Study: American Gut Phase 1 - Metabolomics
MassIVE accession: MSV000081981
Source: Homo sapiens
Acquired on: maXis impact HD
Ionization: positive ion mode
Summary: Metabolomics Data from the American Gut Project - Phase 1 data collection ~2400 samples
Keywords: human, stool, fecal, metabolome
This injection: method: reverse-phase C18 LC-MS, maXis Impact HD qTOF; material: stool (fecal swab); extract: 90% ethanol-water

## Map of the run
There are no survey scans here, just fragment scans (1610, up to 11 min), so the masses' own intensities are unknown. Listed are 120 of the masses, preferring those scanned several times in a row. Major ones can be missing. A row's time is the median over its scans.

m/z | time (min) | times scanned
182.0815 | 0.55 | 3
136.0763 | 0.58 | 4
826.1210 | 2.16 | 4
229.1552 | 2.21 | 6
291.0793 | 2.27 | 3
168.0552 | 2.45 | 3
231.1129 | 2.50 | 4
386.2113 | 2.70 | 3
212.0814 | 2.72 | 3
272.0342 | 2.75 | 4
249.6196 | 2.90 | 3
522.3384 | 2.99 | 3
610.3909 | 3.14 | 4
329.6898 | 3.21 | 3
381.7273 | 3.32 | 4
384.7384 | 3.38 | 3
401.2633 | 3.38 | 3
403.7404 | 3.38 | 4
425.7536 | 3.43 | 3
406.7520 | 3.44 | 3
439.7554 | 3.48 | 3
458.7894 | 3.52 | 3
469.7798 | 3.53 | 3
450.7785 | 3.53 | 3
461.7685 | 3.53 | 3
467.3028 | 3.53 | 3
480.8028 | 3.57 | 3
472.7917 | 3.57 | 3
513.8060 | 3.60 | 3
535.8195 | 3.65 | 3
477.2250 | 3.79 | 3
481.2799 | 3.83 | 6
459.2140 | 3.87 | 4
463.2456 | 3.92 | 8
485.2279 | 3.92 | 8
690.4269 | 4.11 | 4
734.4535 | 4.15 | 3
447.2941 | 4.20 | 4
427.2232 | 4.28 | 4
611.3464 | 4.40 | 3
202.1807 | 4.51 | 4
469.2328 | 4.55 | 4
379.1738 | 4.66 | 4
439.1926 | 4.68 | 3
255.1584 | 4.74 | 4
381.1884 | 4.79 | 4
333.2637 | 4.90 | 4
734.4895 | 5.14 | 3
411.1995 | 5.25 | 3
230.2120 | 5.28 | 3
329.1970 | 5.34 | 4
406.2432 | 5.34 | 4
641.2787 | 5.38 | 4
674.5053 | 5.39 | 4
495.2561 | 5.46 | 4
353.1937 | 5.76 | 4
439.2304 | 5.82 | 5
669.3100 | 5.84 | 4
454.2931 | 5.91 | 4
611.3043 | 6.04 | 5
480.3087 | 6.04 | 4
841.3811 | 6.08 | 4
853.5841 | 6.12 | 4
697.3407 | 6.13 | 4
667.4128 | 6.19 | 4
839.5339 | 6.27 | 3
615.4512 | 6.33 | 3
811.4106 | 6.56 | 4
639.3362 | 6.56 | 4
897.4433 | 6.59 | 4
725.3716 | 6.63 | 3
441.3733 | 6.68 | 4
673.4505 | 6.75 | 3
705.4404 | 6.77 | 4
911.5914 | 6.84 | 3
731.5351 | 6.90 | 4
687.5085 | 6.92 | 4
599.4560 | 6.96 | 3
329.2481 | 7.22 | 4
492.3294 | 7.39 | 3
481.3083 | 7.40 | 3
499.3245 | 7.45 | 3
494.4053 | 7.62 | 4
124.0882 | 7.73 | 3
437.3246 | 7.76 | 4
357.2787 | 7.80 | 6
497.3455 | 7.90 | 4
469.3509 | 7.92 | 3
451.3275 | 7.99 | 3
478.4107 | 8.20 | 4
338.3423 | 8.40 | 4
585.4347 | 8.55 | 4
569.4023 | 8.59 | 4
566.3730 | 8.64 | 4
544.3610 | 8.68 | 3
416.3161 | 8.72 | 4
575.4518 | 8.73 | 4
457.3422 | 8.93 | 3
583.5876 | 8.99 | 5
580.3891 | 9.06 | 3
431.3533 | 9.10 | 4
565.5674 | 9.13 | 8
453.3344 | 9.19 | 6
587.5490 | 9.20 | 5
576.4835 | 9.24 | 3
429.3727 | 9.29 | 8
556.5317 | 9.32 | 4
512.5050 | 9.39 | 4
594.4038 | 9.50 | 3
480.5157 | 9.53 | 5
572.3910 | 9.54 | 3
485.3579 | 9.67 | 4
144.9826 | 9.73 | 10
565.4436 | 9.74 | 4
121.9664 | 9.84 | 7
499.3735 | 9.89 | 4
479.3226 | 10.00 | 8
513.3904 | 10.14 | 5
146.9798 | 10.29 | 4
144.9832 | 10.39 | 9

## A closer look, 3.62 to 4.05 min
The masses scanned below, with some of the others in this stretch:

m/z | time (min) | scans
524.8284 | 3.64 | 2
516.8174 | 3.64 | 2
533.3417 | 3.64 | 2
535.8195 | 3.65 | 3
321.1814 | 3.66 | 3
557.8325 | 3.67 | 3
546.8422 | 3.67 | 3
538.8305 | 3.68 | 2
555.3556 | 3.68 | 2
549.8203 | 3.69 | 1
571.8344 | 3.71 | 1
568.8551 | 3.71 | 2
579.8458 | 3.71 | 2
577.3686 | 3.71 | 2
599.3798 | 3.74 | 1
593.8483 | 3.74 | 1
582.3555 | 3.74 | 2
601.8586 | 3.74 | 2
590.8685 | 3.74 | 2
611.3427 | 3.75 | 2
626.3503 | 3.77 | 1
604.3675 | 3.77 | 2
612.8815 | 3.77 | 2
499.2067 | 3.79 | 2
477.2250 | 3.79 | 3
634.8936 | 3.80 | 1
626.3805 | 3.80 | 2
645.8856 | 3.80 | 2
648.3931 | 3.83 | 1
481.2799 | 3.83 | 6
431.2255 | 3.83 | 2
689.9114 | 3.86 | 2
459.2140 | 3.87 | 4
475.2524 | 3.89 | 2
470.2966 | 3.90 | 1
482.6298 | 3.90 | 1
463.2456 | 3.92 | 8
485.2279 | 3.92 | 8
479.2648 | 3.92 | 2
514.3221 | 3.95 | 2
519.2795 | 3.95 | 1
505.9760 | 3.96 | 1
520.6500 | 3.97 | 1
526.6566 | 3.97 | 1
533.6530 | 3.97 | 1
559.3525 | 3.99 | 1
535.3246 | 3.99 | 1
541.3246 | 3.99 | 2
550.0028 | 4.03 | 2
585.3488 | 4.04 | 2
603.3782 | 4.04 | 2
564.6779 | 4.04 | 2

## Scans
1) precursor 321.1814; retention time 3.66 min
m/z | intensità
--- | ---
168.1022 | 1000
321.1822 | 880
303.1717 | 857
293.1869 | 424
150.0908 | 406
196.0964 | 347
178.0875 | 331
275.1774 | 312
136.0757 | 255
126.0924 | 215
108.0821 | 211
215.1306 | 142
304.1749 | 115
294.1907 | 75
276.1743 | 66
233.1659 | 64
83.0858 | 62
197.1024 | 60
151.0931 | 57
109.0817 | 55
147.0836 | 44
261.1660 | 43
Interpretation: Ion C17H25N2O4+, likely [M+H]+ of C17H24N2O4; structure open. This scan alone may not settle the call. Confidence 0.90.
Peak assignments: 83.0858 C6H11+ | 136.0757 C8H10NO+ (loss of C9H15NO3) | 150.0908 C9H12NO+ (loss of C8H13NO3) | 168.1022 C9H14NO2+ (loss of C8H11NO2) | 196.0964 C10H14NO3+ (loss of C7H11NO) | 215.1306 C14H17NO+• | 293.1869 C16H25N2O3+ (loss of CO) | 321.1822 C17H25N2O4+ (precursor)

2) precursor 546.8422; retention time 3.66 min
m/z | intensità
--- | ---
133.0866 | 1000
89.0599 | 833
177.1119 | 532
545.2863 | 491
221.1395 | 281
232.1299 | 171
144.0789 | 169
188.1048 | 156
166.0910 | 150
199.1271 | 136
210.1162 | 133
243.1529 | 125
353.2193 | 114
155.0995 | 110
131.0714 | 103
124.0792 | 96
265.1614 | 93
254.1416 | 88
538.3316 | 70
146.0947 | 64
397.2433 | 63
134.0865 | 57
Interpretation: Small ions: 89.0599 C4H9O2+. Often a marker: 89.0599 (polyethylene glycol unit); isomers are possible.

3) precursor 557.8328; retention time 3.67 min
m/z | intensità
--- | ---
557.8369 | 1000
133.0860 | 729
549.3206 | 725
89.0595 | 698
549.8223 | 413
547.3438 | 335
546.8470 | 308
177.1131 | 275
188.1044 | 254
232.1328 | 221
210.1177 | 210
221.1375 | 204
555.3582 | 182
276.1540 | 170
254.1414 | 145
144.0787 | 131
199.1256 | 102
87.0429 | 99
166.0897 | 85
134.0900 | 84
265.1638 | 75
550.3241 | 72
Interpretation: Small ions: 89.0595 C4H9O2+, 87.0429 C4H7O2+. Often a marker: 89.0595 (polyethylene glycol unit); isomers are possible.

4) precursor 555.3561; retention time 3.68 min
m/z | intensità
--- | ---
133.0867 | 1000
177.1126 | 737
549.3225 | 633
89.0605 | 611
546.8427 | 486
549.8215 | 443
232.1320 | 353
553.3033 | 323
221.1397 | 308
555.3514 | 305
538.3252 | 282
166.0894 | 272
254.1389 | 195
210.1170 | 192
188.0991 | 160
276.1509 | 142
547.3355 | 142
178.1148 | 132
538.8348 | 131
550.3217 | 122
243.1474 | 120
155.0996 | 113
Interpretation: Ion formula probably C30H51O9+. This scan alone may not settle the call.

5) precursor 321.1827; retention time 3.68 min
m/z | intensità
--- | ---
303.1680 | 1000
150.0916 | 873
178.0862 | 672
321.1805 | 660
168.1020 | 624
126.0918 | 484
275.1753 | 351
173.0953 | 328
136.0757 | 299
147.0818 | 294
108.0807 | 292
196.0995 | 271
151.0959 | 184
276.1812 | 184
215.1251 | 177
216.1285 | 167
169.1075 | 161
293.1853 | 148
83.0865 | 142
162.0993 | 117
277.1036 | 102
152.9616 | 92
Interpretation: Ion C17H25N2O4+, likely [M+H]+ of C17H24N2O4; structure open. Confidence 0.72.
Peak assignments: 108.0807 C7H10N+ | 126.0918 C7H12NO+ (loss of C10H13NO3) | 136.0757 C8H10NO+ (loss of C9H15NO3) | 150.0916 C9H12NO+ (loss of C8H13NO3) | 168.1020 C9H14NO2+ (loss of C8H11NO2) | 173.0953 C12H13O+ (loss of C5H12N2O3) | 178.0862 C10H12NO2+ (loss of C7H13NO2) | 275.1753 C16H23N2O2+ (loss of CH2O2) | 276.1812 C16H24N2O2+• | 293.1853 C16H25N2O3+ (loss of CO) | 303.1680 C17H23N2O3+ (loss of H2O) | 321.1805 C17H25N2O4+ (precursor)

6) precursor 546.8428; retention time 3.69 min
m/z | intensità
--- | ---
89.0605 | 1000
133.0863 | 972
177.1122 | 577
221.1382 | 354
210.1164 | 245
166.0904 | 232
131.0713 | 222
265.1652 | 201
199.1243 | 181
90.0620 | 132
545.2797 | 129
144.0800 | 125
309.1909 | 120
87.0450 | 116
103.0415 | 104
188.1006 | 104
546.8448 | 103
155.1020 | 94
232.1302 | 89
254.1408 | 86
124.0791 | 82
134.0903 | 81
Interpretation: Small ions: 144.0800 C10H10N+, 89.0605 C4H9O2+. Often a marker: 89.0605 (polyethylene glycol unit); isomers are possible.

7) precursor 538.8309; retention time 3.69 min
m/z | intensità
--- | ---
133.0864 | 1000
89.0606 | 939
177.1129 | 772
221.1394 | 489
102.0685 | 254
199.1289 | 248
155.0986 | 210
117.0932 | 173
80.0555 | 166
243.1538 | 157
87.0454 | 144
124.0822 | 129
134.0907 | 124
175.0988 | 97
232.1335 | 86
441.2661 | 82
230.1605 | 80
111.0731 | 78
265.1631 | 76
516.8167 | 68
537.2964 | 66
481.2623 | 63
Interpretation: Unknown.

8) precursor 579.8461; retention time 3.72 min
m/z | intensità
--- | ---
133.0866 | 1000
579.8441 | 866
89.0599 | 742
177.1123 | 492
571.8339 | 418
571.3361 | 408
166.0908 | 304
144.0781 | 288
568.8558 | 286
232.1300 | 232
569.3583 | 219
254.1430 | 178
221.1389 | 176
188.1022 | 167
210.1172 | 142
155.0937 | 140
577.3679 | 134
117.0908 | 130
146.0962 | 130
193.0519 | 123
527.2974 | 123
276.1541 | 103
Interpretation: Small ions: 146.0962 C10H12N+, 89.0599 C4H9O2+. Often a marker: 89.0599 (polyethylene glycol unit); isomers are possible.

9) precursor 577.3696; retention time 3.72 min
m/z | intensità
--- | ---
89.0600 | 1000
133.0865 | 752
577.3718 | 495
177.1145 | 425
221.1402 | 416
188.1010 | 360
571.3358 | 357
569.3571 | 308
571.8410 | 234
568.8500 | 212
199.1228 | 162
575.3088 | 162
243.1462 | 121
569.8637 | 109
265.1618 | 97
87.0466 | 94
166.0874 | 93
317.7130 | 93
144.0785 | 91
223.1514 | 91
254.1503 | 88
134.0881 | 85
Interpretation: Small ions: 89.0600 C4H9O2+. Often a marker: 89.0600 (polyethylene glycol unit); isomers are possible.

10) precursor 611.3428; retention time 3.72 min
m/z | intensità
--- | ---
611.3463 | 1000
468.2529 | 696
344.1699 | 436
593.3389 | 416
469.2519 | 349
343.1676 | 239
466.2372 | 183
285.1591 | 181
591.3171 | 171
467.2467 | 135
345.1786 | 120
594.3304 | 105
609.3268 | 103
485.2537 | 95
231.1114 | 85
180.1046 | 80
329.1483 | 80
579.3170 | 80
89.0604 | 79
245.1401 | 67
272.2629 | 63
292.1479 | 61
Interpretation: Ion formula probably C33H47N4O7+. The call may need more than this one scan. Confidence 0.61.
Peak assignments: 231.1114 C13H15N2O2+ | 245.1401 C13H17N4O+ | 285.1591 C17H21N2O2+ | 329.1483 C18H21N2O4+ | 343.1676 C24H23O2+ | 344.1699 C16H26NO7+ | 345.1786 C19H25N2O4+ | 466.2372 C31H32NO3+ | 467.2467 C22H35N4O7+ (loss of C11H12) | 468.2529 C31H34NO3+ | 485.2537 C28H37O7+ (loss of C5H10N4) | 579.3170 C32H43N4O6+ (loss of CH4O) | 611.3463 C33H47N4O7+ (precursor)

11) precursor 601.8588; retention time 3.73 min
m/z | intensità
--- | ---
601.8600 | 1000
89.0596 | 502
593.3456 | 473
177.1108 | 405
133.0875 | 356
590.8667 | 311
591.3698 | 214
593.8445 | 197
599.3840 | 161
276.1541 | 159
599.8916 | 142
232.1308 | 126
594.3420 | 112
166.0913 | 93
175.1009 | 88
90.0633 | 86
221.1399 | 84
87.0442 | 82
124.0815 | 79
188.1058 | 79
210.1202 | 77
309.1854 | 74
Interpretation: Small ions: 89.0596 C4H9O2+, 87.0442 C4H7O2+. Often a marker: 89.0596 (polyethylene glycol unit); isomers are possible.

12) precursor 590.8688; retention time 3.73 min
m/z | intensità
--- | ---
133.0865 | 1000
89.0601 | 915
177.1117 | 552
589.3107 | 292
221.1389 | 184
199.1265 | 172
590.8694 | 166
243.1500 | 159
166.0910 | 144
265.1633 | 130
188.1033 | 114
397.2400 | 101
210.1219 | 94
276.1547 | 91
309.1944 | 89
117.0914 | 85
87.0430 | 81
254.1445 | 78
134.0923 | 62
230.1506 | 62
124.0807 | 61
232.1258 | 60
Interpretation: Small ions: 117.0914 C6H13O2+, 89.0601 C4H9O2+, 87.0430 C4H7O2+. Often a marker: 89.0601 (polyethylene glycol unit); isomers are possible.

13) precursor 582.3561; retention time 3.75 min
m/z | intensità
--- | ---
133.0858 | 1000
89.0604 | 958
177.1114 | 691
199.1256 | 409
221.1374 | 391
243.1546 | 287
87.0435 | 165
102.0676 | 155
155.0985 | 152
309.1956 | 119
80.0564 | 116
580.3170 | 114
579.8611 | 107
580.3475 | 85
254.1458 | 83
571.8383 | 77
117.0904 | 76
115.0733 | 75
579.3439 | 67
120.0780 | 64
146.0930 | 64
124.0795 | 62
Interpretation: Small ions: 89.0604 C4H9O2+, 87.0435 C4H7O2+. Often a marker: 89.0604 (polyethylene glycol unit); isomers are possible.

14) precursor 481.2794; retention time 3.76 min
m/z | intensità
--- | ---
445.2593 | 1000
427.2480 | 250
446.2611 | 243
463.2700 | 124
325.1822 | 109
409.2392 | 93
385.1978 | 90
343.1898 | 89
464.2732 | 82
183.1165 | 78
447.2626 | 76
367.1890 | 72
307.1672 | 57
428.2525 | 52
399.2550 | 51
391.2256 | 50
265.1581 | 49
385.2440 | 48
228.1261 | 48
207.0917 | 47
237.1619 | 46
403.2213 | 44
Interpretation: Ion formula probably C26H41O8+. Confidence 0.64.
Peak assignments: 183.1165 C14H15+ | 237.1619 C18H21+ | 367.1890 C23H27O4+ | 385.1978 C23H29O5+ | 391.2256 C26H31O3+ | 427.2480 C26H35O5+ (loss of 3 H2O) | 445.2593 C26H37O6+ (loss of 2 H2O) | 463.2700 C26H39O7+ (loss of H2O)

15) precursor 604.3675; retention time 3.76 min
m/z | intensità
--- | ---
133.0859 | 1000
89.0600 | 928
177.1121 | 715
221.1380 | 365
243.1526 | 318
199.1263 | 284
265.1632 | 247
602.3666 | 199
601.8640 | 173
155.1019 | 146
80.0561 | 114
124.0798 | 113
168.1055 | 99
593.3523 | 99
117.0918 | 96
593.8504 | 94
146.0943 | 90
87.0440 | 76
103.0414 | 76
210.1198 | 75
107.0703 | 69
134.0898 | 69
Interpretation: Ion formula probably C30H54NO11+. This scan alone may not settle the call. Confidence 0.83.
Peak assignments: 87.0440 C4H7O2+ | 89.0600 C4H9O2+ | 107.0703 C4H11O3+ | 177.1121 C8H17O4+ | 221.1380 C10H21O5+ | 265.1632 C12H25O6+

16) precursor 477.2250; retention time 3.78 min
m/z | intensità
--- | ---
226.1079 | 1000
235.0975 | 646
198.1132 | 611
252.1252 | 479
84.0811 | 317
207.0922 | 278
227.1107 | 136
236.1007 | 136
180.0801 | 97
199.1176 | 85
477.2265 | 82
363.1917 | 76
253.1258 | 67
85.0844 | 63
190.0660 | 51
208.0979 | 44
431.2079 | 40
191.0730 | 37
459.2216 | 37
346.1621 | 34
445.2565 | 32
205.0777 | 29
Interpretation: Ion C25H29N6O4+, likely [M+H]+ of C25H28N6O4; structure open. Confidence 0.82.
Possible structures for C25H28N6O4 [M+H]+ (probability): 0.13 O=C(O)CCCC(=O)NC1(C(=O)NCc2ccc(-c3ccccc3-c3nn[nH]n3)cc2)CCCC1 (in silico) | 0.87 none of these
Peak assignments: 84.0811 C5H10N+ | 180.0801 C13H10N+ | 198.1132 C10H16NO3+ | 207.0922 C14H11N2+ | 363.1917 C20H23N6O+ (loss of C5H6O3) | 477.2265 C25H29N6O4+ (precursor)

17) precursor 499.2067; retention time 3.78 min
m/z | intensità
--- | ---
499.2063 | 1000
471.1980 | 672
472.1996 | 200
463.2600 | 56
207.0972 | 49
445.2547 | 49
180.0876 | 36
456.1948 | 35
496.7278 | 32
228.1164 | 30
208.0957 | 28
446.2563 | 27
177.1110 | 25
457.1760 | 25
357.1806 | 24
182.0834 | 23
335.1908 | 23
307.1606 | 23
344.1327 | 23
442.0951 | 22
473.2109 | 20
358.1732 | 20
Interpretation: Comes out with scan 16, and together they fit one molecule, C25H28N6O4, as [M+H]+ there and [M+Na]+ here. So this ion is probably C25H28N6NaO4+.

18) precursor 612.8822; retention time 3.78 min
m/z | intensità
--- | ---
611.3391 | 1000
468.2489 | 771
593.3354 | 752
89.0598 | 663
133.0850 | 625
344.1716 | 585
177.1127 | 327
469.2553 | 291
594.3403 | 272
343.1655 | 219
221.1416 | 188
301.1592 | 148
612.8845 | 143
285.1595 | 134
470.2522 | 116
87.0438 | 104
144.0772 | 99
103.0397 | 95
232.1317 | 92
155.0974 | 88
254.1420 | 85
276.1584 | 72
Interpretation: Small ions: 103.0397 C4H7O3+, 89.0598 C4H9O2+, 87.0438 C4H7O2+. Often a marker: 89.0598 (polyethylene glycol unit); isomers are possible.

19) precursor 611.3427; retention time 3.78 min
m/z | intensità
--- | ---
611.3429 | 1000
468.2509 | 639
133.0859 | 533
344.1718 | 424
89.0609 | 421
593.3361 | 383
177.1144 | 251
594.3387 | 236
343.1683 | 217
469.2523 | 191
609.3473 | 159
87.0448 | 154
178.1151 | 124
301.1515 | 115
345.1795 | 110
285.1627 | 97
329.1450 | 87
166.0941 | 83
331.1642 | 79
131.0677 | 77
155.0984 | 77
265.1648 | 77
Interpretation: Ion C33H47N4O7+, likely [M+H]+ of C33H46N4O7; structure open. Confidence 0.90. Likely class: Tetrapyrroles and derivatives.
Peak assignments: 87.0448 C4H7O2+ | 285.1627 C22H21+ | 329.1450 C13H21N4O6+ | 331.1642 C18H23N2O4+ | 343.1683 C24H23O2+ | 345.1795 C19H25N2O4+ | 594.3387 C33H46N4O6+• | 611.3429 C33H47N4O7+ (precursor)

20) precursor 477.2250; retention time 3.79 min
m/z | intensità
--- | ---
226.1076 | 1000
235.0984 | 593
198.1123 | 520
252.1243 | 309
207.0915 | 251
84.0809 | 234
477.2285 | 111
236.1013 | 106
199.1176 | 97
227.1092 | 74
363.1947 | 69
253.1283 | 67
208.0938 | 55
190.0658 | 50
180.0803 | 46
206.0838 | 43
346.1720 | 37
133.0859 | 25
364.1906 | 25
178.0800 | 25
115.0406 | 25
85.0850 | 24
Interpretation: Ion C25H29N6O4+, likely [M+H]+ of C25H28N6O4; structure open. Confidence 0.83.
Possible structures for C25H28N6O4 [M+H]+ (probability): 0.13 O=C(O)CCCC(=O)NC1(C(=O)NCc2ccc(-c3ccccc3-c3nn[nH]n3)cc2)CCCC1 (in silico) | 0.87 none of these
Peak assignments: 84.0809 C5H10N+ | 180.0803 C13H10N+ | 190.0658 C14H8N+ | 198.1123 C10H16NO3+ | 207.0915 C14H11N2+ | 235.0984 C14H11N4+ | 252.1243 C14H14N5+ | 477.2285 C25H29N6O4+ (precursor)

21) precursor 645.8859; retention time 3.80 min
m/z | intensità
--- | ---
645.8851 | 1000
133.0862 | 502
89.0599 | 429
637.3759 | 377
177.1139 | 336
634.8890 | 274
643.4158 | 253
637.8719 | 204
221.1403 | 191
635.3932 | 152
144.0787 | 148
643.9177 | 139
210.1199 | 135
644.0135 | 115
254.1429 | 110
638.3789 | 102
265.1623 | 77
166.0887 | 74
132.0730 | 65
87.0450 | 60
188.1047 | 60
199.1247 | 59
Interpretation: Small ions: 89.0599 C4H9O2+. Often a marker: 89.0599 (polyethylene glycol unit); isomers are possible.

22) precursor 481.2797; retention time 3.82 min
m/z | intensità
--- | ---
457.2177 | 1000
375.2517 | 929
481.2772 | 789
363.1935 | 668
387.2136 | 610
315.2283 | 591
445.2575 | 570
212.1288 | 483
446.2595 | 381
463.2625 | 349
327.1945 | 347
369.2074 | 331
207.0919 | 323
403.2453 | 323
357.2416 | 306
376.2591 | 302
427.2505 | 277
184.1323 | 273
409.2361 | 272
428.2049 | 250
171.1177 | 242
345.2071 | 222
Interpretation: Mass differences fit 2 H2O to 445.2575.

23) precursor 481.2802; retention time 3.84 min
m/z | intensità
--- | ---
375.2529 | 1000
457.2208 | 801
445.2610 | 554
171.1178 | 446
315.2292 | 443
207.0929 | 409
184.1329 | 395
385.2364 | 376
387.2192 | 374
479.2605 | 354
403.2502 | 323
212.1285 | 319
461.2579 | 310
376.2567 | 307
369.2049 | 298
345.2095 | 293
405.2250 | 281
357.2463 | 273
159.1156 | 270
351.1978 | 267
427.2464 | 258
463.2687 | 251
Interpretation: Mass differences fit H2O to 463.2687, 3 H2O to 427.2464.

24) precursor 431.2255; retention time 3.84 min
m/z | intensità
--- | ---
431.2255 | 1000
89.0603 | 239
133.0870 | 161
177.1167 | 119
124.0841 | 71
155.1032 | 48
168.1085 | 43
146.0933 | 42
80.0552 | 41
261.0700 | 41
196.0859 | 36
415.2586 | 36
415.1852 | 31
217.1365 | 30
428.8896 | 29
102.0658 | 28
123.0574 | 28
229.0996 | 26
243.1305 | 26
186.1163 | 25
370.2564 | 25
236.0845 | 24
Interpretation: Small ions: 102.0658 C3H8N3O+, 89.0603 C4H9O2+. Often a marker: 89.0603 (polyethylene glycol unit); isomers are possible.

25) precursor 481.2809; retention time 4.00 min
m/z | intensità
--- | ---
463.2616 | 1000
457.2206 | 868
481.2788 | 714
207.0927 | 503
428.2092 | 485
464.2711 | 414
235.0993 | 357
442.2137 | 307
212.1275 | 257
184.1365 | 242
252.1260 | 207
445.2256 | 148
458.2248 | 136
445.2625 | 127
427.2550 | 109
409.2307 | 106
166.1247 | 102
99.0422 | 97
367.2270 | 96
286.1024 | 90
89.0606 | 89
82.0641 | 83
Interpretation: Ion formula probably C26H41O8+. This scan alone may not settle the call. Much of the strong signal is not assigned to this ion.

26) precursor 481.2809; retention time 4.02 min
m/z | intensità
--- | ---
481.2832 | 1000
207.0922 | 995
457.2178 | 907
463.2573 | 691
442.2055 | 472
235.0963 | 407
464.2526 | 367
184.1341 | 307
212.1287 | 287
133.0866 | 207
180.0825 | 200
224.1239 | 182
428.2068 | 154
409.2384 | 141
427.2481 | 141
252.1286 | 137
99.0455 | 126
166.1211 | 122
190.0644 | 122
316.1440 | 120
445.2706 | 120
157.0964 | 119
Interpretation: Mass differences fit NH3 to 464.2526, 3 H2O to 427.2481.

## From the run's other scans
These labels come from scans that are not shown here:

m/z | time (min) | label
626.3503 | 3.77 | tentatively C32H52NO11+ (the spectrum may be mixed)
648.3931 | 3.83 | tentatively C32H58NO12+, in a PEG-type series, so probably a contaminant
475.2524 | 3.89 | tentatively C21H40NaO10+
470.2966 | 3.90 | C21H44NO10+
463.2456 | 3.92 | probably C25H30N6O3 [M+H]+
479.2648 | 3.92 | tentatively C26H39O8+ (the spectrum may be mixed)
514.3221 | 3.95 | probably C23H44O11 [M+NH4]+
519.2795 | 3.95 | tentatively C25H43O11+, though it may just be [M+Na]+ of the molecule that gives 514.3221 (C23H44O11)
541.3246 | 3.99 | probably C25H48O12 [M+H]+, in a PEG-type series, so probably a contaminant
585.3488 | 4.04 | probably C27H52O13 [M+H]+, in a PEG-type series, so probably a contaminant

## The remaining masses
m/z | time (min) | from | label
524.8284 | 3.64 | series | likely an ethoxylated polymer, in a series 44.026 Da apart in neutral mass
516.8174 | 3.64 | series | likely an ethoxylated polymer, in a series 44.026 Da apart in neutral mass
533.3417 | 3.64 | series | likely an ethoxylated polymer, in a series 44.026 Da apart in neutral mass
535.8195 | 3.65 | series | likely an ethoxylated polymer, in a series 44.026 Da apart in neutral mass
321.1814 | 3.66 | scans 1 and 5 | probably C17H24N2O4 [M+H]+
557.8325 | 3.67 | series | likely an ethoxylated polymer, in a series 44.026 Da apart in neutral mass
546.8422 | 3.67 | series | likely an ethoxylated polymer, in a series 44.026 Da apart in neutral mass
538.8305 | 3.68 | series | likely an ethoxylated polymer, in a series 44.026 Da apart in neutral mass
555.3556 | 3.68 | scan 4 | tentatively C30H51O9+, in a PEG-type series, so probably a contaminant
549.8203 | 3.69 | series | likely an ethoxylated polymer, in a series 44.026 Da apart in neutral mass
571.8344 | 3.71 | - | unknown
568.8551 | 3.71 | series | likely an ethoxylated polymer, in a series 44.026 Da apart in neutral mass
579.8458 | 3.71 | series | likely an ethoxylated polymer, in a series 44.026 Da apart in neutral mass
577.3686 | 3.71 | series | likely an ethoxylated polymer, in a series 44.026 Da apart in neutral mass
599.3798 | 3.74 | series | likely an ethoxylated polymer, in a series 44.026 Da apart in neutral mass
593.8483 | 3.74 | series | likely an ethoxylated polymer, in a series 44.026 Da apart in neutral mass
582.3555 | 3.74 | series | likely an ethoxylated polymer, in a series 44.026 Da apart in neutral mass
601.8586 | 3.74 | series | likely an ethoxylated polymer, in a series 44.026 Da apart in neutral mass
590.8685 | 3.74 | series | likely an ethoxylated polymer, in a series 44.026 Da apart in neutral mass
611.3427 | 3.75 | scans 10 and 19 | probably C33H46N4O7 [M+H]+
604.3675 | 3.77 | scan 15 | tentatively C30H54NO11+, in a PEG-type series, so probably a contaminant
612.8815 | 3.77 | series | likely an ethoxylated polymer, in a series 44.026 Da apart in neutral mass
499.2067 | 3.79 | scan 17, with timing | probably [M+Na]+ of the molecule that gives 477.2250 (C25H28N6O4)
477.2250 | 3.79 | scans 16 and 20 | probably C25H28N6O4 [M+H]+
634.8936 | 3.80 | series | likely an ethoxylated polymer, in a series 44.026 Da apart in neutral mass
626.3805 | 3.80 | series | likely an ethoxylated polymer, in a series 44.026 Da apart in neutral mass
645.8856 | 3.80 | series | likely an ethoxylated polymer, in a series 44.026 Da apart in neutral mass
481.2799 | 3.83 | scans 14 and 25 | tentatively C26H41O8+
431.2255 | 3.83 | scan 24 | unknown
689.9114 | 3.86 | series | likely an ethoxylated polymer, in a series 44.026 Da apart in neutral mass
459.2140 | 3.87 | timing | probably [M+H-H2O]+ of the molecule that gives 477.2250 (C25H28N6O4)
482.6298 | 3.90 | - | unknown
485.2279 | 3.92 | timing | probably [M+Na]+ of the molecule that gives 463.2456 (C25H30N6O3)
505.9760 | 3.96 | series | likely an ethoxylated polymer, in a series 44.026 Da apart in neutral mass
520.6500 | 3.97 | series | likely an ethoxylated polymer, in a series 44.026 Da apart in neutral mass
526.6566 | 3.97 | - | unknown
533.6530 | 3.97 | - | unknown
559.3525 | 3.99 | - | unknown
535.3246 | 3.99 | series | likely an ethoxylated polymer, in a series 44.026 Da apart in neutral mass
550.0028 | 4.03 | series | likely an ethoxylated polymer, in a series 44.026 Da apart in neutral mass
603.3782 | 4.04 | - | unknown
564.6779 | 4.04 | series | likely an ethoxylated polymer, in a series 44.026 Da apart in neutral mass

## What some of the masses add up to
- At 3.79 min, 3 masses probably come from one molecule, C25H28N6O4: 477.2250 [M+H]+, 499.2067 [M+Na]+ and 459.2140 [M+H-H2O]+.
- At 3.92 min, 2 masses probably come from one molecule, C25H30N6O3: 463.2456 [M+H]+ and 485.2279 [M+Na]+.